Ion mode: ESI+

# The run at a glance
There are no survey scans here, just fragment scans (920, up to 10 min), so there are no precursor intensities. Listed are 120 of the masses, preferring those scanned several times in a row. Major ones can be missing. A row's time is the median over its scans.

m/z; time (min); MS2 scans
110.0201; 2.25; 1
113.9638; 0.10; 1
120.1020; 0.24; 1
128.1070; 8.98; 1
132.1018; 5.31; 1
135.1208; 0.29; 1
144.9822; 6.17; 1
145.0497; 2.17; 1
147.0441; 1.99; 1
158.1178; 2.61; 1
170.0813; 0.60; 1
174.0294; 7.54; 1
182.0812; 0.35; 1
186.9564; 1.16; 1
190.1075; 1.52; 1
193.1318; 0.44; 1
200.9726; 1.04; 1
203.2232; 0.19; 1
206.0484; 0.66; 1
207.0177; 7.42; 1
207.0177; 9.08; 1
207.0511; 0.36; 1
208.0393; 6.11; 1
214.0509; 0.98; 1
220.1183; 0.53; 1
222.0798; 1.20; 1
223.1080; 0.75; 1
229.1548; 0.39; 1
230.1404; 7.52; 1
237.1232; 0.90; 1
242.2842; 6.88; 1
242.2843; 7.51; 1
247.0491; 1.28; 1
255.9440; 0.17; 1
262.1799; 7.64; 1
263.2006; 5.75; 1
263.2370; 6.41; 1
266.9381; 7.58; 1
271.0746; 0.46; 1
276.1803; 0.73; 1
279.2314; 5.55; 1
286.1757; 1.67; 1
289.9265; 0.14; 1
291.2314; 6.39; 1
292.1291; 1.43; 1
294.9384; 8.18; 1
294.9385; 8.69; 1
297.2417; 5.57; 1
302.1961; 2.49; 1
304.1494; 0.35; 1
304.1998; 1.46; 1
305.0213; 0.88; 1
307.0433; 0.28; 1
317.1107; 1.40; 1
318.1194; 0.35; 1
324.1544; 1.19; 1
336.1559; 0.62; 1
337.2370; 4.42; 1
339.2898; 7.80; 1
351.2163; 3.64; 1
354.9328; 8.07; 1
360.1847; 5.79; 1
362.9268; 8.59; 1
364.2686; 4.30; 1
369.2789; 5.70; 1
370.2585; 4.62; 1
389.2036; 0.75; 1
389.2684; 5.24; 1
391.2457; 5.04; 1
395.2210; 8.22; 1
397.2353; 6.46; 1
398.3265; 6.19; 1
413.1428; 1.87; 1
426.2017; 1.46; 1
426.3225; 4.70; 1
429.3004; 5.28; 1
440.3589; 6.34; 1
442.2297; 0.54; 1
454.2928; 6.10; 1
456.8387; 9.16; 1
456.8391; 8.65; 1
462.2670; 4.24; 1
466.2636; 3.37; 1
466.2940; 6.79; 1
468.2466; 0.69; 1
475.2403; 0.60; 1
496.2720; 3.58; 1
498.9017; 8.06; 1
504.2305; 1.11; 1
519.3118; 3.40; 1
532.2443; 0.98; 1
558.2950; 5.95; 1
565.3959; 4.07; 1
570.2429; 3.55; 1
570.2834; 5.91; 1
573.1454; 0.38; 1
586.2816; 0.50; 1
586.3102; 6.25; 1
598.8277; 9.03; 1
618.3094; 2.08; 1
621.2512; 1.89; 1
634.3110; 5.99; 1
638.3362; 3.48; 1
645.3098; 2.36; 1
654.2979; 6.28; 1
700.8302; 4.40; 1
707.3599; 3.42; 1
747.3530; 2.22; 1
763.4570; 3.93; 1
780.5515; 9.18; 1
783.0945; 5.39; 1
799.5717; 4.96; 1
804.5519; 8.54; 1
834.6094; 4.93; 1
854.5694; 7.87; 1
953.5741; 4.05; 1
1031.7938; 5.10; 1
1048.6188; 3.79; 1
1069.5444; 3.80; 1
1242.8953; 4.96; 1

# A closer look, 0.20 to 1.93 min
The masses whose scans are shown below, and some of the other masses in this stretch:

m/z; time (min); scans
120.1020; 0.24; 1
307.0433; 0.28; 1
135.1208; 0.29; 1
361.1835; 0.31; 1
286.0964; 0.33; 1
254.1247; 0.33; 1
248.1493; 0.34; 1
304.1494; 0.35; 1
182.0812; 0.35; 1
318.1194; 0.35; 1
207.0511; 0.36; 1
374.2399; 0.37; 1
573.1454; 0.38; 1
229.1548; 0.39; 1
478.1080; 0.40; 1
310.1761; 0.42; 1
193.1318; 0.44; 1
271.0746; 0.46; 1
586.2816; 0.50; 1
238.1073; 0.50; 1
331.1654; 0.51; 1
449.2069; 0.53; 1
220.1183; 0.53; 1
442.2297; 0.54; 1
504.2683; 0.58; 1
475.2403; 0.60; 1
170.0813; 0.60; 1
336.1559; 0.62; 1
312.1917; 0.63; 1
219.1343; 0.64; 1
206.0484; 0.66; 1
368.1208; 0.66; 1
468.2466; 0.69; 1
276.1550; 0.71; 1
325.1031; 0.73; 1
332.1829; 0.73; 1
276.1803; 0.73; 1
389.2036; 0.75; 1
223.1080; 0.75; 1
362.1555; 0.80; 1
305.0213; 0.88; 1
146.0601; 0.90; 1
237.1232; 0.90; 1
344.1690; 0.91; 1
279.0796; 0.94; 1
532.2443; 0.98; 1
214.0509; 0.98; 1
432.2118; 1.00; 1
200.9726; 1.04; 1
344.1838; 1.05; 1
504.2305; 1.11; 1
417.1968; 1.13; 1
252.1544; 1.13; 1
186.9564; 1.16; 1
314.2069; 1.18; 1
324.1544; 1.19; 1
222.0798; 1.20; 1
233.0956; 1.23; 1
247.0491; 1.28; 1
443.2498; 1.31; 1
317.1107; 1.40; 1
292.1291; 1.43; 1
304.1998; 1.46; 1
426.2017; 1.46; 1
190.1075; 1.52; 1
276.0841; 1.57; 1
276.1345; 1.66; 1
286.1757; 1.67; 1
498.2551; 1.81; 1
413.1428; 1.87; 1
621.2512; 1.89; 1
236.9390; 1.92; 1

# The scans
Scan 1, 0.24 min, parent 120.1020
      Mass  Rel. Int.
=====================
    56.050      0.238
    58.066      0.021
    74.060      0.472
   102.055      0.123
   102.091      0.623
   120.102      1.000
Composition C5H14NO2+; not identified further.
Assigned peaks: 56.050: C3H6N+; 74.060: C3H8NO+ (loss of C2H6O); 102.091: C5H12NO+ (loss of H2O); 120.102: C5H14NO2+ (precursor)

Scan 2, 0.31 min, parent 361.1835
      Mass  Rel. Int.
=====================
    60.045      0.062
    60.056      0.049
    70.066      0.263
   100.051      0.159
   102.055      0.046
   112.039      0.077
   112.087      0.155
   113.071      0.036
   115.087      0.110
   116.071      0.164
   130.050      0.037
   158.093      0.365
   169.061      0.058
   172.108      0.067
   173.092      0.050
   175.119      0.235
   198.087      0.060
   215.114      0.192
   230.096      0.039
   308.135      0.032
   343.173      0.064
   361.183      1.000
C13H25N6O6+; most likely C13H24N6O6 as [M+H]+. No structure assigned.
Assigned peaks: 60.045: C2H6NO+; 70.066: C4H8N+; 100.051: C3H6N3O+; 112.039: C5H6NO2+; 112.087: C5H10N3+; 113.071: C5H9N2O+; 115.087: C5H11N2O+; 116.071: C5H10NO2+; 130.050: C5H8NO3+; 158.093: C6H12N3O2+; 169.061: C7H9N2O3+ (loss of C6H16N4O3); 172.108: C7H14N3O2+ (loss of C6H11N3O4); 173.092: C7H13N2O3+ (loss of C6H12N4O3); 175.119: C6H15N4O2+ (loss of C7H10N2O4); 198.087: C8H12N3O3+ (loss of C5H13N3O3); 215.114: C8H15N4O3+ (loss of C5H10N2O3); 308.135: C13H18N5O4+ (loss of 2 H2O + NH3); 343.173: C13H23N6O5+ (loss of H2O); 361.183: C13H25N6O6+ (precursor)

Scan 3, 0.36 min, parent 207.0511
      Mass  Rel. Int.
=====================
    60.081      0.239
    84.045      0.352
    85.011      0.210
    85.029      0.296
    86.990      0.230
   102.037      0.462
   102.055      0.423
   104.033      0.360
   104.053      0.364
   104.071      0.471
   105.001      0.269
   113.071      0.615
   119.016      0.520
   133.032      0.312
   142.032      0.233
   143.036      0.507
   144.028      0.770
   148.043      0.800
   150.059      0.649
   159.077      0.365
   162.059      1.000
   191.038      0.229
Ion formula probably C7H12NO4S+. The selected precursor is its M+1 isotope peak.

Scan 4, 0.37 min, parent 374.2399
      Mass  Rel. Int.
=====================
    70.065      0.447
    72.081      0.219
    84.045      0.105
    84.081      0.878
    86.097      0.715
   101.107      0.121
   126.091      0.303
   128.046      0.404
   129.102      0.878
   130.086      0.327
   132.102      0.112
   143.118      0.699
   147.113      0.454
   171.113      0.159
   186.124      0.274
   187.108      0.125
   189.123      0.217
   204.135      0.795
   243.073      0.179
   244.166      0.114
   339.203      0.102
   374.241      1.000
C16H32N5O5+; most likely C16H31N5O5 as [M+H]+. No structure assigned. Class: Polypeptides.
Ranked candidates for C16H31N5O5 [M+H]+: CC(C)CC(NC(=O)CN)C(=O)NCC(=O)NC(CCCCN)C(=O)O (in silico), p=0.19; not listed, p=0.81
Assigned peaks: 70.065: C4H8N+; 72.081: C4H10N+; 84.045: C4H6NO+; 84.081: C5H10N+; 86.097: C5H12N+; 101.107: C5H13N2+; 126.091: C7H12NO+; 128.046: C4H6N3O2+; 129.102: C6H13N2O+; 130.086: C6H12NO2+; 132.102: C6H14NO2+; 143.118: C7H15N2O+; 147.113: C6H15N2O2+; 171.113: C8H15N2O2+; 186.124: C8H16N3O2+ (loss of C8H16N2O3); 187.108: C8H15N2O3+ (loss of C8H17N3O2); 189.123: C8H17N2O3+ (loss of C8H15N3O2); 204.135: C8H18N3O3+ (loss of C8H14N2O2); 244.166: C11H22N3O3+ (loss of C5H10N2O2); 339.203: C16H27N4O4+ (loss of H2O + NH3); 374.241: C16H32N5O5+ (precursor)

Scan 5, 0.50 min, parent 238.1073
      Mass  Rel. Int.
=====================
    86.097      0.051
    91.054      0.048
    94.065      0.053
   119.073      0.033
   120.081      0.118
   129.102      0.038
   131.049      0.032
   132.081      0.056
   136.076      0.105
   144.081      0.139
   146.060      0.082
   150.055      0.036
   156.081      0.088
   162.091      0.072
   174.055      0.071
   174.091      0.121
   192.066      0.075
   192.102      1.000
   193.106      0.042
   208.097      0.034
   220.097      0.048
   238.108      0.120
C12H16NO4+; most likely C12H15NO4 as [M+H]+. No structure assigned.
Ranked candidates for C12H15NO4 [M+H]+: O=CC(CO)NC(Cc1ccccc1)C(=O)O (in silico), p=0.12; not listed, p=0.88
Assigned peaks: 86.097: C5H12N+ (loss of C7H4O4); 91.054: C7H7+ (loss of C5H9NO4); 94.065: C6H8N+ (loss of C6H8O4); 120.081: C8H10N+ (loss of C4H6O4); 132.081: C9H10N+ (loss of C3H6O4); 136.076: C8H10NO+ (loss of C4H6O3); 144.081: C10H10N+ (loss of C2H6O4); 146.060: C9H8NO+ (loss of C3H8O3); 156.081: C11H10N+; 162.091: C10H12NO+ (loss of C2H4O3); 174.055: C10H8NO2+; 174.091: C11H12NO+ (loss of CH2O2 + H2O); 192.066: C10H10NO3+ (loss of C2H6O); 192.102: C11H14NO2+ (loss of CH2O2); 220.097: C12H14NO3+ (loss of H2O); 238.108: C12H16NO4+ (precursor)

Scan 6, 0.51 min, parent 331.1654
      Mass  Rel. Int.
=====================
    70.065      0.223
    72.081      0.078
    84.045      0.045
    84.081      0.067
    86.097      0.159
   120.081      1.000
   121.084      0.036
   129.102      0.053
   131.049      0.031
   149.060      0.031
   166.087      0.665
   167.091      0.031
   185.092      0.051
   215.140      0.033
Ion formula probably C18H23N2O4+. Class: Carboxylic acids and derivatives.
Assigned peaks: 70.065: C4H8N+; 72.081: C4H10N+; 84.045: C4H6NO+; 84.081: C5H10N+; 86.097: C5H12N+; 120.081: C8H10N+; 129.102: C6H13N2O+; 166.087: C9H12NO2+ (loss of C9H11NO2); 185.092: C8H13N2O3+ (loss of C10H10O)

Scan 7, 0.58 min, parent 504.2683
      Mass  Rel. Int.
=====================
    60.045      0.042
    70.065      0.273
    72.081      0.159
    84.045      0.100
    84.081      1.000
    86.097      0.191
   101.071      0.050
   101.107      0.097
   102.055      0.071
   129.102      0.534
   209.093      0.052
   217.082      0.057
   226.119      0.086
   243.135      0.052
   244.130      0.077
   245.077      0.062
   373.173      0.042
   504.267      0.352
C21H38N5O9+; most likely C21H37N5O9 as [M+H]+. No structure assigned. Class: Polypeptides.
Assigned peaks: 60.045: C2H6NO+; 70.065: C4H8N+; 72.081: C4H10N+; 84.045: C4H6NO+; 84.081: C5H10N+; 86.097: C5H12N+; 101.071: C4H9N2O+; 101.107: C5H13N2+; 102.055: C4H8NO2+; 129.102: C6H13N2O+; 209.093: C10H13N2O3+; 217.082: C8H13N2O5+; 226.119: C10H16N3O3+; 243.135: C11H19N2O4+; 244.130: C10H18N3O4+; 245.077: C9H13N2O6+; 373.173: C15H25N4O7+ (loss of C6H13NO2); 504.267: C21H38N5O9+ (precursor)

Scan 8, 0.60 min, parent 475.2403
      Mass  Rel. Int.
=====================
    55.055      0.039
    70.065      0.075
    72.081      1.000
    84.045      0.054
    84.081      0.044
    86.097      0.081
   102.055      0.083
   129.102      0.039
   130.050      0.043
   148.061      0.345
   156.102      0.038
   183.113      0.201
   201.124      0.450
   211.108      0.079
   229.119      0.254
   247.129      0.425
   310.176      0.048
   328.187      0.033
C20H35N4O9+; most likely C20H34N4O9 as [M+H]+. No structure assigned. Class: Polypeptides.
Ranked candidates for C20H34N4O9 [M+H]+: CC(C)C(NC(=O)C(N)CCC(=O)O)C(=O)NC(C(=O)NC(CCC(=O)O)C(=O)O)C(C)C (in silico), p=0.20; not listed, p=0.80
Assigned peaks: 70.065: C4H8N+; 72.081: C4H10N+; 84.045: C4H6NO+; 84.081: C5H10N+; 86.097: C5H12N+; 102.055: C4H8NO2+; 130.050: C5H8NO3+; 148.061: C5H10NO4+; 183.113: C9H15N2O2+; 201.124: C9H17N2O3+; 211.108: C10H15N2O3+; 229.119: C10H17N2O4+; 247.129: C10H19N2O5+; 310.176: C15H24N3O4+ (loss of C5H11NO5)

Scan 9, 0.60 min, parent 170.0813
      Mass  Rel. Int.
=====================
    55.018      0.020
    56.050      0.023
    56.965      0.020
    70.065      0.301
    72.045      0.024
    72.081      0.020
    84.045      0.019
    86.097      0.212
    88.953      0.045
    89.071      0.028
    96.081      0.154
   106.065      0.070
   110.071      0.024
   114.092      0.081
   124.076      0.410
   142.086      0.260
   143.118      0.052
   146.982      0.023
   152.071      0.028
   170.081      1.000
Composition C8H12NO3+; not identified further.
Assigned peaks: 55.018: C3H3O+ (loss of C5H9NO2); 56.050: C3H6N+ (loss of C5H6O3); 70.065: C4H8N+ (loss of C4H4O3); 72.045: C3H6NO+ (loss of C5H6O2); 72.081: C4H10N+ (loss of C4H2O3); 84.045: C4H6NO+ (loss of C4H6O2); 86.097: C5H12N+ (loss of C3O3); 96.081: C6H10N+ (loss of C2H2O3); 106.065: C7H8N+ (loss of CH2O2 + H2O); 114.092: C6H12NO+ (loss of C2O2); 124.076: C7H10NO+ (loss of CH2O2); 142.086: C7H12NO2+ (loss of CO); 152.071: C8H10NO2+ (loss of H2O); 170.081: C8H12NO3+ (precursor)

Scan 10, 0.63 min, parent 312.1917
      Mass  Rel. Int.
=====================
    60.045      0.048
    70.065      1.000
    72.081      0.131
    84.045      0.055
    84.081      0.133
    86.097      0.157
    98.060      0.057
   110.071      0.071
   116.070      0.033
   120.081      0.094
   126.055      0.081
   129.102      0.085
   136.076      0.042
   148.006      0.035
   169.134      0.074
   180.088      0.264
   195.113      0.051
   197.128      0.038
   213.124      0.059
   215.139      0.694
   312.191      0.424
Level 3: related to the [M+H]+ ion of prolylprolyllysine, NCCCCC(NC(=O)C1CCCN1C(=O)C1CCCN1)C(=O)O, with -CH3N (-29.0265 Da). Likely C15H25N3O4, observed as [M+H]+. The scaffold is a hypothesis.
Assigned peaks: 70.065: C4H8N+; 72.081: C4H10N+; 84.045: C4H6NO+; 84.081: C5H10N+; 86.097: C5H12N+; 98.060: C5H8NO+; 110.071: C5H8N3+; 116.070: C5H10NO2+ (loss of C10H16N2O2); 120.081: C8H10N+ (loss of C7H16N2O4); 126.055: C6H8NO2+ (loss of C9H18N2O2); 129.102: C6H13N2O+ (loss of C9H13NO3); 136.076: C8H10NO+ (loss of C7H16N2O3); 195.113: C10H15N2O2+ (loss of C5H11NO2); 197.128: C10H17N2O2+ (loss of C5H9NO2); 213.124: C10H17N2O3+ (loss of C5H9NO); 215.139: C10H19N2O3+ (loss of C5H7NO); 312.191: C15H26N3O4+ (precursor)

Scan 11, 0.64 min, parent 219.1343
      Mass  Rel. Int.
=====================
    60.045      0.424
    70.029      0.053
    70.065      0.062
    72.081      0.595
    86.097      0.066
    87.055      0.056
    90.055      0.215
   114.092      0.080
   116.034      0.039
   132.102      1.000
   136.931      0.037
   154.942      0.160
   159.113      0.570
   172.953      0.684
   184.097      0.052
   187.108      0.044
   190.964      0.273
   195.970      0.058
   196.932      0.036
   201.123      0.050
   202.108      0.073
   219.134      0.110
C9H19N2O4+; most likely C9H18N2O4 as [M+H]+. No structure assigned. Class: Carboxylic acids and derivatives.
Assigned peaks: 60.045: C2H6NO+ (loss of C7H13NO3); 70.029: C3H4NO+ (loss of C6H15NO3); 70.065: C4H8N+ (loss of C5H11NO4); 72.081: C4H10N+ (loss of C5H9NO4); 86.097: C5H12N+ (loss of C4H7NO4); 87.055: C3H7N2O+ (loss of C6H12O3); 90.055: C3H8NO2+ (loss of C6H11NO2); 114.092: C6H12NO+ (loss of C3H7NO3); 132.102: C6H14NO2+ (loss of C3H5NO2); 159.113: C7H15N2O2+ (loss of C2H4O2); 184.097: C9H14NO3+ (loss of H2O + NH3); 187.108: C8H15N2O3+ (loss of CH4O); 201.123: C9H17N2O3+ (loss of H2O); 202.108: C9H16NO4+ (loss of NH3); 219.134: C9H19N2O4+ (precursor)

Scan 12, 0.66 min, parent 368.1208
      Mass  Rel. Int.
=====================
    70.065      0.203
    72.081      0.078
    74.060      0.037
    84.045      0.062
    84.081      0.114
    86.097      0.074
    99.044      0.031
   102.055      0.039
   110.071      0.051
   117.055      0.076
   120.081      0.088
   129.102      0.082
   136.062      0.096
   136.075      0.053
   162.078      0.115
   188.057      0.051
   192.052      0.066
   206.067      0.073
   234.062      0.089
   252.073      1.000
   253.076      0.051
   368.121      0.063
C14H18N5O7+; most likely C14H17N5O7 as [M+H]+. No structure assigned.
Ranked candidates for C14H17N5O7 [M+H]+: O=C(O)CC(Nc1ncnc2c1ncn2C1CC(O)C(CO)O1)C(=O)O (in silico), p=0.22; not listed, p=0.78
Assigned peaks: 70.065: C4H8N+; 72.081: C4H10N+; 84.045: C4H6NO+; 84.081: C5H10N+; 86.097: C5H12N+; 110.071: C5H8N3+; 117.055: C5H9O3+; 120.081: C8H10N+; 129.102: C6H13N2O+; 136.062: C5H6N5+; 136.075: C8H10NO+; 162.078: C7H8N5+; 188.057: C8H6N5O+ (loss of C6H12O6); 192.052: C7H6N5O2+ (loss of C7H12O5); 206.067: C8H8N5O2+ (loss of C6H10O5); 252.073: C9H10N5O4+ (loss of C5H8O3); 368.121: C14H18N5O7+ (precursor)

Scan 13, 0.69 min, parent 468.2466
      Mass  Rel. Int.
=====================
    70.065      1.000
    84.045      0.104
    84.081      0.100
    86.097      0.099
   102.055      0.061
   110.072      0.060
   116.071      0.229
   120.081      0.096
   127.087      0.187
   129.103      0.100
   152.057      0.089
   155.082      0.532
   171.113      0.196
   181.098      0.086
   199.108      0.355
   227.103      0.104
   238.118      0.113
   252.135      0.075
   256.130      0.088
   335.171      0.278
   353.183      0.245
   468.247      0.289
C21H34N5O7+; most likely C21H33N5O7 as [M+H]+. No structure assigned. Class: Polypeptides.
Ranked candidates for C21H33N5O7 [M+H]+: CC(O)C(NC(=O)C1CCCN1C(=O)CNC(=O)C1CCCN1)C(=O)N1CCCC1C(=O)O (in silico), p=0.19; not listed, p=0.81
Assigned peaks: 70.065: C4H8N+; 84.045: C4H6NO+; 84.081: C5H10N+; 86.097: C5H12N+; 102.055: C4H8NO2+; 110.072: C5H8N3+; 116.071: C5H10NO2+; 120.081: C8H10N+; 127.087: C6H11N2O+; 129.103: C6H13N2O+; 152.057: C5H6N5O+; 155.082: C7H11N2O2+; 171.113: C8H15N2O2+; 181.098: C9H13N2O2+; 199.108: C9H15N2O3+; 227.103: C10H15N2O4+; 238.118: C11H16N3O3+; 252.135: C12H18N3O3+; 256.130: C11H18N3O4+; 335.171: C16H23N4O4+ (loss of C5H11NO3); 353.183: C16H25N4O5+ (loss of C5H9NO2); 468.247: C21H34N5O7+ (precursor)

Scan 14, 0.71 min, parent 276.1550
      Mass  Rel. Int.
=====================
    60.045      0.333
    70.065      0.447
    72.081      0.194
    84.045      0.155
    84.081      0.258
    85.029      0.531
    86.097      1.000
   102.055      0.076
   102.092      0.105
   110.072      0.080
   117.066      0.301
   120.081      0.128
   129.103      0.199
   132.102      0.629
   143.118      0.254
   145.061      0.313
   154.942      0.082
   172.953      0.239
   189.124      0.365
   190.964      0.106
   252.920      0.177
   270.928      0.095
C11H22N3O5+; most likely C11H21N3O5 as [M+H]+. No structure assigned. Class: Carboxylic acids and derivatives.
Ranked candidates for C11H21N3O5 [M+H]+: Ser-Gly-Ile, CCC(C)C(NC(=O)CNC(=O)C(N)CO)C(=O)O, p=0.08; Ser-Gly-Leu, CC(C)CC(NC(=O)CNC(=O)C(N)CO)C(=O)O, p=0.08; not listed, p=0.84
Assigned peaks: 60.045: C2H6NO+; 70.065: C4H8N+; 72.081: C4H10N+; 84.045: C4H6NO+ (loss of C7H16N2O4); 84.081: C5H10N+ (loss of C6H12N2O5); 85.029: C4H5O2+ (loss of C7H17N3O3); 86.097: C5H12N+ (loss of C6H10N2O5); 102.055: C4H8NO2+ (loss of C7H14N2O3); 102.092: C5H12NO+ (loss of C6H10N2O4); 110.072: C5H8N3+ (loss of C6H14O5); 117.066: C4H9N2O2+ (loss of C7H13NO3); 120.081: C8H10N+; 129.103: C6H13N2O+ (loss of C5H9NO4); 132.102: C6H14NO2+ (loss of C5H8N2O3); 143.118: C7H15N2O+ (loss of C4H7NO4); 145.061: C5H9N2O3+ (loss of C6H13NO2); 189.124: C8H17N2O3+ (loss of C3H5NO2)

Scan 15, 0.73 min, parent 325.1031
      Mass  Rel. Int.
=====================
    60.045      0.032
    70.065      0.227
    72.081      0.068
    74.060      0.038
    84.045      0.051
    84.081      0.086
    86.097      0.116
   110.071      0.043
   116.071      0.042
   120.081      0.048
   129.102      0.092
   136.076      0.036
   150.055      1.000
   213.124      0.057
Small ions: 86.097 C5H12N+, 84.081 C5H10N+, 84.045 C4H6NO+, 72.081 C4H10N+, 70.065 C4H8N+.

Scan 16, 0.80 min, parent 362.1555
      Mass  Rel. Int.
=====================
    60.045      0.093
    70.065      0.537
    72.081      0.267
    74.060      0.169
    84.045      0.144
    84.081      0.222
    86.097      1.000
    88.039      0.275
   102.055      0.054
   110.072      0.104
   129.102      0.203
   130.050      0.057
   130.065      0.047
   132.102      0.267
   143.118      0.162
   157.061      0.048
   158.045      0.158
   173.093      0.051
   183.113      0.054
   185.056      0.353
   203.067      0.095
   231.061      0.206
C14H24N3O8+; most likely C14H23N3O8 as [M+H]+. No structure assigned.
Ranked candidates for C14H23N3O8 [M+H]+: Asp-Asp-Ile, CCC(C)C(NC(=O)C(CC(=O)O)NC(=O)C(N)CC(=O)O)C(=O)O, p=0.31; Asp-Asp-Leu, CC(C)CC(NC(=O)C(CC(=O)O)NC(=O)C(N)CC(=O)O)C(=O)O, p=0.12; not listed, p=0.57
Assigned peaks: 60.045: C2H6NO+; 70.065: C4H8N+; 72.081: C4H10N+; 74.060: C3H8NO+; 84.045: C4H6NO+; 84.081: C5H10N+; 86.097: C5H12N+; 88.039: C3H6NO2+; 102.055: C4H8NO2+; 110.072: C5H8N3+; 129.102: C6H13N2O+; 130.050: C5H8NO3+; 130.065: C9H8N+; 132.102: C6H14NO2+; 143.118: C7H15N2O+; 157.061: C6H9N2O3+; 158.045: C6H8NO4+; 173.093: C7H13N2O3+ (loss of C7H11NO5); 183.113: C9H15N2O2+ (loss of C5H9NO6); 185.056: C7H9N2O4+ (loss of C7H15NO4); 203.067: C7H11N2O5+ (loss of C7H13NO3); 231.061: C8H11N2O6+ (loss of C6H13NO2)

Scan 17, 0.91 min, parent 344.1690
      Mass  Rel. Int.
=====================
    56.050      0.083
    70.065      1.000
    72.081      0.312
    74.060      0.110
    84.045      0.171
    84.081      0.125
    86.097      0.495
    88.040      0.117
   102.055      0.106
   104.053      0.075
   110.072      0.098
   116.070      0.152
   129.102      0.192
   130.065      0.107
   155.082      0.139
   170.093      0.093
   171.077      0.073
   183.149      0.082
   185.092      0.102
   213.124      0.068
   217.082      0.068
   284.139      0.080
Small ions: 171.077 C7H11N2O3+, 130.065 C9H8N+, 116.070 C5H10NO2+, 102.055 C4H8NO2+, 88.040 C3H6NO2+, 86.097 C5H12N+, 84.081 C5H10N+, 84.045 C4H6NO+, 74.060 C3H8NO+, 72.081 C4H10N+, 70.065 C4H8N+, 56.050 C3H6N+.

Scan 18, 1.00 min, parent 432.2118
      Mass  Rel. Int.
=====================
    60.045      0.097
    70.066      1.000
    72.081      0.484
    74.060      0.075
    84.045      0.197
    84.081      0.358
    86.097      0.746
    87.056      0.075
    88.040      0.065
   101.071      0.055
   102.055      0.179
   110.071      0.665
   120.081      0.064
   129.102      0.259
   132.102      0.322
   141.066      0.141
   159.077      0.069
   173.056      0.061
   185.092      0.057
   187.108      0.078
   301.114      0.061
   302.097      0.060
Ion formula probably C17H30N5O8+. A better scan would help confirm this.
Assigned peaks: 60.045: C2H6NO+; 70.066: C4H8N+; 72.081: C4H10N+; 74.060: C3H8NO+; 84.045: C4H6NO+; 84.081: C5H10N+; 86.097: C5H12N+; 87.056: C3H7N2O+; 88.040: C3H6NO2+; 101.071: C4H9N2O+; 102.055: C4H8NO2+; 110.071: C5H8N3+; 120.081: C8H10N+; 129.102: C6H13N2O+; 132.102: C6H14NO2+; 141.066: C6H9N2O2+; 159.077: C6H11N2O3+; 173.056: C6H9N2O4+; 185.092: C8H13N2O3+; 187.108: C8H15N2O3+; 301.114: C11H17N4O6+ (loss of C6H13NO2); 302.097: C11H16N3O7+ (loss of C6H14N2O)

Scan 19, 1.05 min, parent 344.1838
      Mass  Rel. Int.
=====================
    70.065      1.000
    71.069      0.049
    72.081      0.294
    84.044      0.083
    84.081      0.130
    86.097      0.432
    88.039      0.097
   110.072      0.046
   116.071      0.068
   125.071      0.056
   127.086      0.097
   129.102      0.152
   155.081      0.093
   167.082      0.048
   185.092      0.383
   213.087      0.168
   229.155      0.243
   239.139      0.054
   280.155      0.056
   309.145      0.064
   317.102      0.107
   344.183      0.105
C15H26N3O6+; most likely C15H25N3O6 as [M+H]+. No structure assigned.
Assigned peaks: 70.065: C4H8N+; 72.081: C4H10N+; 84.044: C4H6NO+; 84.081: C5H10N+; 86.097: C5H12N+; 88.039: C3H6NO2+; 110.072: C5H8N3+; 116.071: C5H10NO2+; 125.071: C6H9N2O+; 127.086: C6H11N2O+; 129.102: C6H13N2O+; 155.081: C7H11N2O2+ (loss of C8H15NO4); 167.082: C8H11N2O2+ (loss of C7H15NO4); 185.092: C8H13N2O3+ (loss of C7H13NO3); 213.087: C9H13N2O4+ (loss of C6H13NO2); 229.155: C11H21N2O3+ (loss of C4H5NO3); 239.139: C12H19N2O3+ (loss of C3H7NO3); 309.145: C15H21N2O5+ (loss of H2O + NH3); 344.183: C15H26N3O6+ (precursor)

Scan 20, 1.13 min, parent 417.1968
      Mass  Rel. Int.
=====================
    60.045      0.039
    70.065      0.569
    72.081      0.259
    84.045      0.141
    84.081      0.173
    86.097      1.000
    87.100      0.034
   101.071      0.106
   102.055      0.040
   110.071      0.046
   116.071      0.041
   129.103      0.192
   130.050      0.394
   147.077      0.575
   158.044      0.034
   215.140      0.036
C17H29N4O8+; most likely C17H28N4O8 as [M+H]+. No structure assigned.
Assigned peaks: 70.065: C4H8N+; 72.081: C4H10N+; 84.045: C4H6NO+; 84.081: C5H10N+; 86.097: C5H12N+; 101.071: C4H9N2O+; 102.055: C4H8NO2+; 110.071: C5H8N3+; 116.071: C5H10NO2+; 129.103: C6H13N2O+; 130.050: C5H8NO3+; 147.077: C5H11N2O3+

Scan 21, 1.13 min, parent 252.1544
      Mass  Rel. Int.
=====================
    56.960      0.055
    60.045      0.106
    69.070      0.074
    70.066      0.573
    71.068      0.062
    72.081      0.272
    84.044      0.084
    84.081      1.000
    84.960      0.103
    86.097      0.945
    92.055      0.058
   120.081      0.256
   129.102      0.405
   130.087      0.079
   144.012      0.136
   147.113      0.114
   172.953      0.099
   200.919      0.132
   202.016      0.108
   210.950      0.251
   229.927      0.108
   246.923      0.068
Small ions: 147.113 C6H15N2O2+, 130.087 C6H12NO2+, 120.081 C8H10N+, 86.097 C5H12N+, 84.081 C5H10N+, 72.081 C4H10N+, 70.066 C4H8N+, 69.070 C5H9+, 60.045 C2H6NO+.

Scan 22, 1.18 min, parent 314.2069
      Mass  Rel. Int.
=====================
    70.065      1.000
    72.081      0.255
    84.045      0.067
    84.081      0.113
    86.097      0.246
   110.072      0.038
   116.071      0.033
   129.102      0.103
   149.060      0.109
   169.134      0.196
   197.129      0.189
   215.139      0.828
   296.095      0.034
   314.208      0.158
C15H28N3O4+; most likely C15H27N3O4 as [M+H]+. No structure assigned.
Ranked candidates for C15H27N3O4 [M+H]+: Val-Pro-Val, CC(C)C(N)C(=O)N1CCCC1C(=O)NC(C(=O)O)C(C)C, p=0.22; Pro-Val-Val, CC(C)C(NC(=O)C(NC(=O)C1CCCN1)C(C)C)C(=O)O, p=0.08; Val-Val-Pro, CC(C)C(N)C(=O)NC(C(=O)N1CCCC1C(=O)O)C(C)C, p=0.06; not listed, p=0.64
Assigned peaks: 70.065: C4H8N+; 72.081: C4H10N+; 84.045: C4H6NO+; 84.081: C5H10N+; 86.097: C5H12N+; 129.102: C6H13N2O+ (loss of C9H15NO3); 149.060: C9H9O2+; 169.134: C9H17N2O+ (loss of C6H11NO3); 197.129: C10H17N2O2+ (loss of C5H11NO2); 215.139: C10H19N2O3+ (loss of C5H9NO); 314.208: C15H28N3O4+ (precursor)

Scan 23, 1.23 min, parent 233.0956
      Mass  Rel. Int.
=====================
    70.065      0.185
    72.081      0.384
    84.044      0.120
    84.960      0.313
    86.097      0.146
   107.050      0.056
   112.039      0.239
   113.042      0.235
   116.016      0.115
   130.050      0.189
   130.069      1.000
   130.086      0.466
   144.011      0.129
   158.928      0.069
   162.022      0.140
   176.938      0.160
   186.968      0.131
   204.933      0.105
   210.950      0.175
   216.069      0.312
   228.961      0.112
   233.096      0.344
C9H17N2O3S+; most likely C9H16N2O3S as [M+H]+. No structure assigned. Class: Carboxylic acids and derivatives.
Ranked candidates for C9H16N2O3S [M+H]+: CCCC1NC(C(=O)NCC(=O)O)CS1 (in silico), p=0.12; CC(C)C1NC(C(=O)NCC(=O)O)CS1 (in silico), p=0.05; not listed, p=0.83
Assigned peaks: 70.065: C4H8N+ (loss of C5H9NO3S); 72.081: C4H10N+ (loss of C5H7NO3S); 84.044: C4H6NO+ (loss of C5H11NO2S); 86.097: C5H12N+ (loss of C4H5NO3S); 107.050: C7H7O+; 112.039: C5H6NO2+ (loss of C4H11NOS); 113.042: C6H9S+ (loss of C3H8N2O3); 116.016: C4H6NOS+ (loss of C5H11NO2); 130.050: C5H8NO3+ (loss of C4H9NS); 130.069: C6H12NS+ (loss of C3H5NO3); 130.086: C6H12NO2+ (loss of C3H5NOS); 144.011: C5H6NO2S+ (loss of C4H11NO); 162.022: C5H8NO3S+ (loss of C4H9N); 216.069: C9H14NO3S+ (loss of NH3); 233.096: C9H17N2O3S+ (precursor)

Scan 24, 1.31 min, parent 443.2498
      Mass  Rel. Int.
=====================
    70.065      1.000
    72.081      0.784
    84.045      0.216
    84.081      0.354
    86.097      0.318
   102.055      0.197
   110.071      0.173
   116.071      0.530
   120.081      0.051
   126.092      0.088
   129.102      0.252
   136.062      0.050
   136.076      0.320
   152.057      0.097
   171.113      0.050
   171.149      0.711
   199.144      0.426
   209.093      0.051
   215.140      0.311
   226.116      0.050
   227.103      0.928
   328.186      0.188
C20H35N4O7+; most likely C20H34N4O7 as [M+H]+. No structure assigned. Class: Carboxylic acids and derivatives.
Ranked candidates for C20H34N4O7 [M+H]+: CC(C)C(N)C(=O)NC(C(=O)NC(CCC(=O)O)C(=O)N1CCCC1C(=O)O)C(C)C (in silico), p=0.18; not listed, p=0.82
Assigned peaks: 70.065: C4H8N+; 72.081: C4H10N+; 84.045: C4H6NO+; 84.081: C5H10N+; 86.097: C5H12N+; 102.055: C4H8NO2+; 110.071: C5H8N3+; 116.071: C5H10NO2+; 120.081: C8H10N+; 126.092: C7H12NO+; 129.102: C6H13N2O+; 136.062: C4H10NO4+; 136.076: C8H10NO+; 152.057: C4H10NO5+; 171.113: C8H15N2O2+; 171.149: C9H19N2O+; 199.144: C10H19N2O2+; 209.093: C10H13N2O3+; 215.140: C10H19N2O3+; 227.103: C10H15N2O4+; 328.186: C15H26N3O5+ (loss of C5H9NO2)

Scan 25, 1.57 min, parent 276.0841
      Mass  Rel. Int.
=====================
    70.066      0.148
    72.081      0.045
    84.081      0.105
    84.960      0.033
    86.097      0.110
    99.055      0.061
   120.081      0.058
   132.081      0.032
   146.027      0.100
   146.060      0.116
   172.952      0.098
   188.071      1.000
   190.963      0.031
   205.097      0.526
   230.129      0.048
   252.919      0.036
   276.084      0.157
Small ions: 120.081 C8H10N+, 99.055 C4H7N2O+, 86.097 C5H12N+, 84.081 C5H10N+, 70.066 C4H8N+.

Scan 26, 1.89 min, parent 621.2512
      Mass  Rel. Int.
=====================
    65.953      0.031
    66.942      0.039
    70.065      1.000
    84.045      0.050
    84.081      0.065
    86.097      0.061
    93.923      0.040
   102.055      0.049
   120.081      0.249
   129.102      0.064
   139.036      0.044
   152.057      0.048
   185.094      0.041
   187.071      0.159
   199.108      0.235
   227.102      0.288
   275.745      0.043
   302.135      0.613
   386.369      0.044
C27H37N6O11+; most likely C27H36N6O11 as [M+H]+. No structure assigned. Class: Polypeptides.
Ranked candidates for C27H36N6O11 [M+H]+: NC(Cc1ccccc1)C(=O)NCC(=O)NC(CC(=O)O)C(=O)N1CCCC1C(=O)NC(CCC(=O)O)C(=O)NCC(=O)O (in silico), p=0.12; not listed, p=0.88
Assigned peaks: 70.065: C4H8N+; 84.045: C4H6NO+; 84.081: C5H10N+; 86.097: C5H12N+; 102.055: C4H8NO2+; 120.081: C8H10N+; 129.102: C6H13N2O+; 152.057: C5H6N5O+; 187.071: C7H11N2O4+; 199.108: C9H15N2O3+; 227.102: C10H15N2O4+; 302.135: C12H20N3O6+

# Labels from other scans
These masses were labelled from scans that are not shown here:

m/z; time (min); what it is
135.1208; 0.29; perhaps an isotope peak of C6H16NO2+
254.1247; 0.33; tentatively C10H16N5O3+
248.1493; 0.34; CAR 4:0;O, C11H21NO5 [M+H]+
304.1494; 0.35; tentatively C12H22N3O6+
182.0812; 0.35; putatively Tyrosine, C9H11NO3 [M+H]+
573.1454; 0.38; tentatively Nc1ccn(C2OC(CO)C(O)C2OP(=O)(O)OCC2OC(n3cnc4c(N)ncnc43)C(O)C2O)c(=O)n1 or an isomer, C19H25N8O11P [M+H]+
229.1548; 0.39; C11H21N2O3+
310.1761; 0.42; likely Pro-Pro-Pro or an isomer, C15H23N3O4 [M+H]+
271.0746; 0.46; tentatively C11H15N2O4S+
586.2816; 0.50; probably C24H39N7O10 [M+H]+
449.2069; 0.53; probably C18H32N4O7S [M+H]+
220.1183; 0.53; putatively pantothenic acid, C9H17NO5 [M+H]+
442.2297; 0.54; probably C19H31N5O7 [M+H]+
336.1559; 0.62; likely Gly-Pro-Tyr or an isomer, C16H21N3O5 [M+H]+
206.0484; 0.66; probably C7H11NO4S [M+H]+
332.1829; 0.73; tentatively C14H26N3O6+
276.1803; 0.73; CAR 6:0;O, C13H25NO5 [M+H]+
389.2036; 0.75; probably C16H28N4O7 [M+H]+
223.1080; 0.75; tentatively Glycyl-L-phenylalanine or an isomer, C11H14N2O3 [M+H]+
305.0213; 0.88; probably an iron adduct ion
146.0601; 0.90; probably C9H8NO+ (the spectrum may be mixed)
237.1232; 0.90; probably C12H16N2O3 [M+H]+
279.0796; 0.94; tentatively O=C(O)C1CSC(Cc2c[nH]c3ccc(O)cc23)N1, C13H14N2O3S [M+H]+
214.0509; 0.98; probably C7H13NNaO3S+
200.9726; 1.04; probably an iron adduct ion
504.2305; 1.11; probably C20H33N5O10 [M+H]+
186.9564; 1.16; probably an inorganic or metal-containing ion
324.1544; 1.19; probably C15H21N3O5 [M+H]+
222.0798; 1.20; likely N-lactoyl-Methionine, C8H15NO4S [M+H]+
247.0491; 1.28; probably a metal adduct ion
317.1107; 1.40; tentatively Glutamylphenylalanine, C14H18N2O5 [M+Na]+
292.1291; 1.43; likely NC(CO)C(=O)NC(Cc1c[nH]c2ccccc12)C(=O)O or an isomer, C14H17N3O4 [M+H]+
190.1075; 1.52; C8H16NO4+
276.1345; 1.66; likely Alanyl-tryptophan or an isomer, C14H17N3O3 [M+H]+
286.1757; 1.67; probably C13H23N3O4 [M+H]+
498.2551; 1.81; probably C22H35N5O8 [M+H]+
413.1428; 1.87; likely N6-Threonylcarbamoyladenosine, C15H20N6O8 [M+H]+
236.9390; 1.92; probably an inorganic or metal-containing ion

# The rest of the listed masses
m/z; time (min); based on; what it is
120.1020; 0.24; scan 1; C5H14NO2+
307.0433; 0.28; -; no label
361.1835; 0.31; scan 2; probably C13H24N6O6 [M+H]+
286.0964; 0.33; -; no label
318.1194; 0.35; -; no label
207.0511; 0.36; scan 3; perhaps an isotope peak of C7H12NO4S+
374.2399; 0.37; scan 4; probably C16H31N5O5 [M+H]+
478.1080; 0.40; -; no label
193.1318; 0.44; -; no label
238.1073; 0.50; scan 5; probably C12H15NO4 [M+H]+
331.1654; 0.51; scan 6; tentatively C18H23N2O4+
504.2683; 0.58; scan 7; probably C21H37N5O9 [M+H]+
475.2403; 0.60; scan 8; probably C20H34N4O9 [M+H]+
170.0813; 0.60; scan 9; C8H12NO3+
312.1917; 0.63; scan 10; probably C15H25N3O4 [M+H]+
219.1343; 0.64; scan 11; probably C9H18N2O4 [M+H]+
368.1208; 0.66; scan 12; probably C14H17N5O7 [M+H]+
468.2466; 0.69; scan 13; probably C21H33N5O7 [M+H]+
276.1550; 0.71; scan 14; probably C11H21N3O5 [M+H]+
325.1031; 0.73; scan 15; no label
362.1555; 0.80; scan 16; probably C14H23N3O8 [M+H]+
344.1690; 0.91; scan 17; no label
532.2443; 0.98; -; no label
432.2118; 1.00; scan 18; tentatively C17H30N5O8+
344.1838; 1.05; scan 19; probably C15H25N3O6 [M+H]+
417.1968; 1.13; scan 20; probably C17H28N4O8 [M+H]+
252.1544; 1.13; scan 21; no label
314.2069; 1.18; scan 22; probably C15H27N3O4 [M+H]+
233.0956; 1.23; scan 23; probably C9H16N2O3S [M+H]+
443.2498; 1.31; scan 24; probably C20H34N4O7 [M+H]+
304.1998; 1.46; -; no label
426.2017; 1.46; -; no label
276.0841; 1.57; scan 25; no label
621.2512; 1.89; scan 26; probably C27H36N6O11 [M+H]+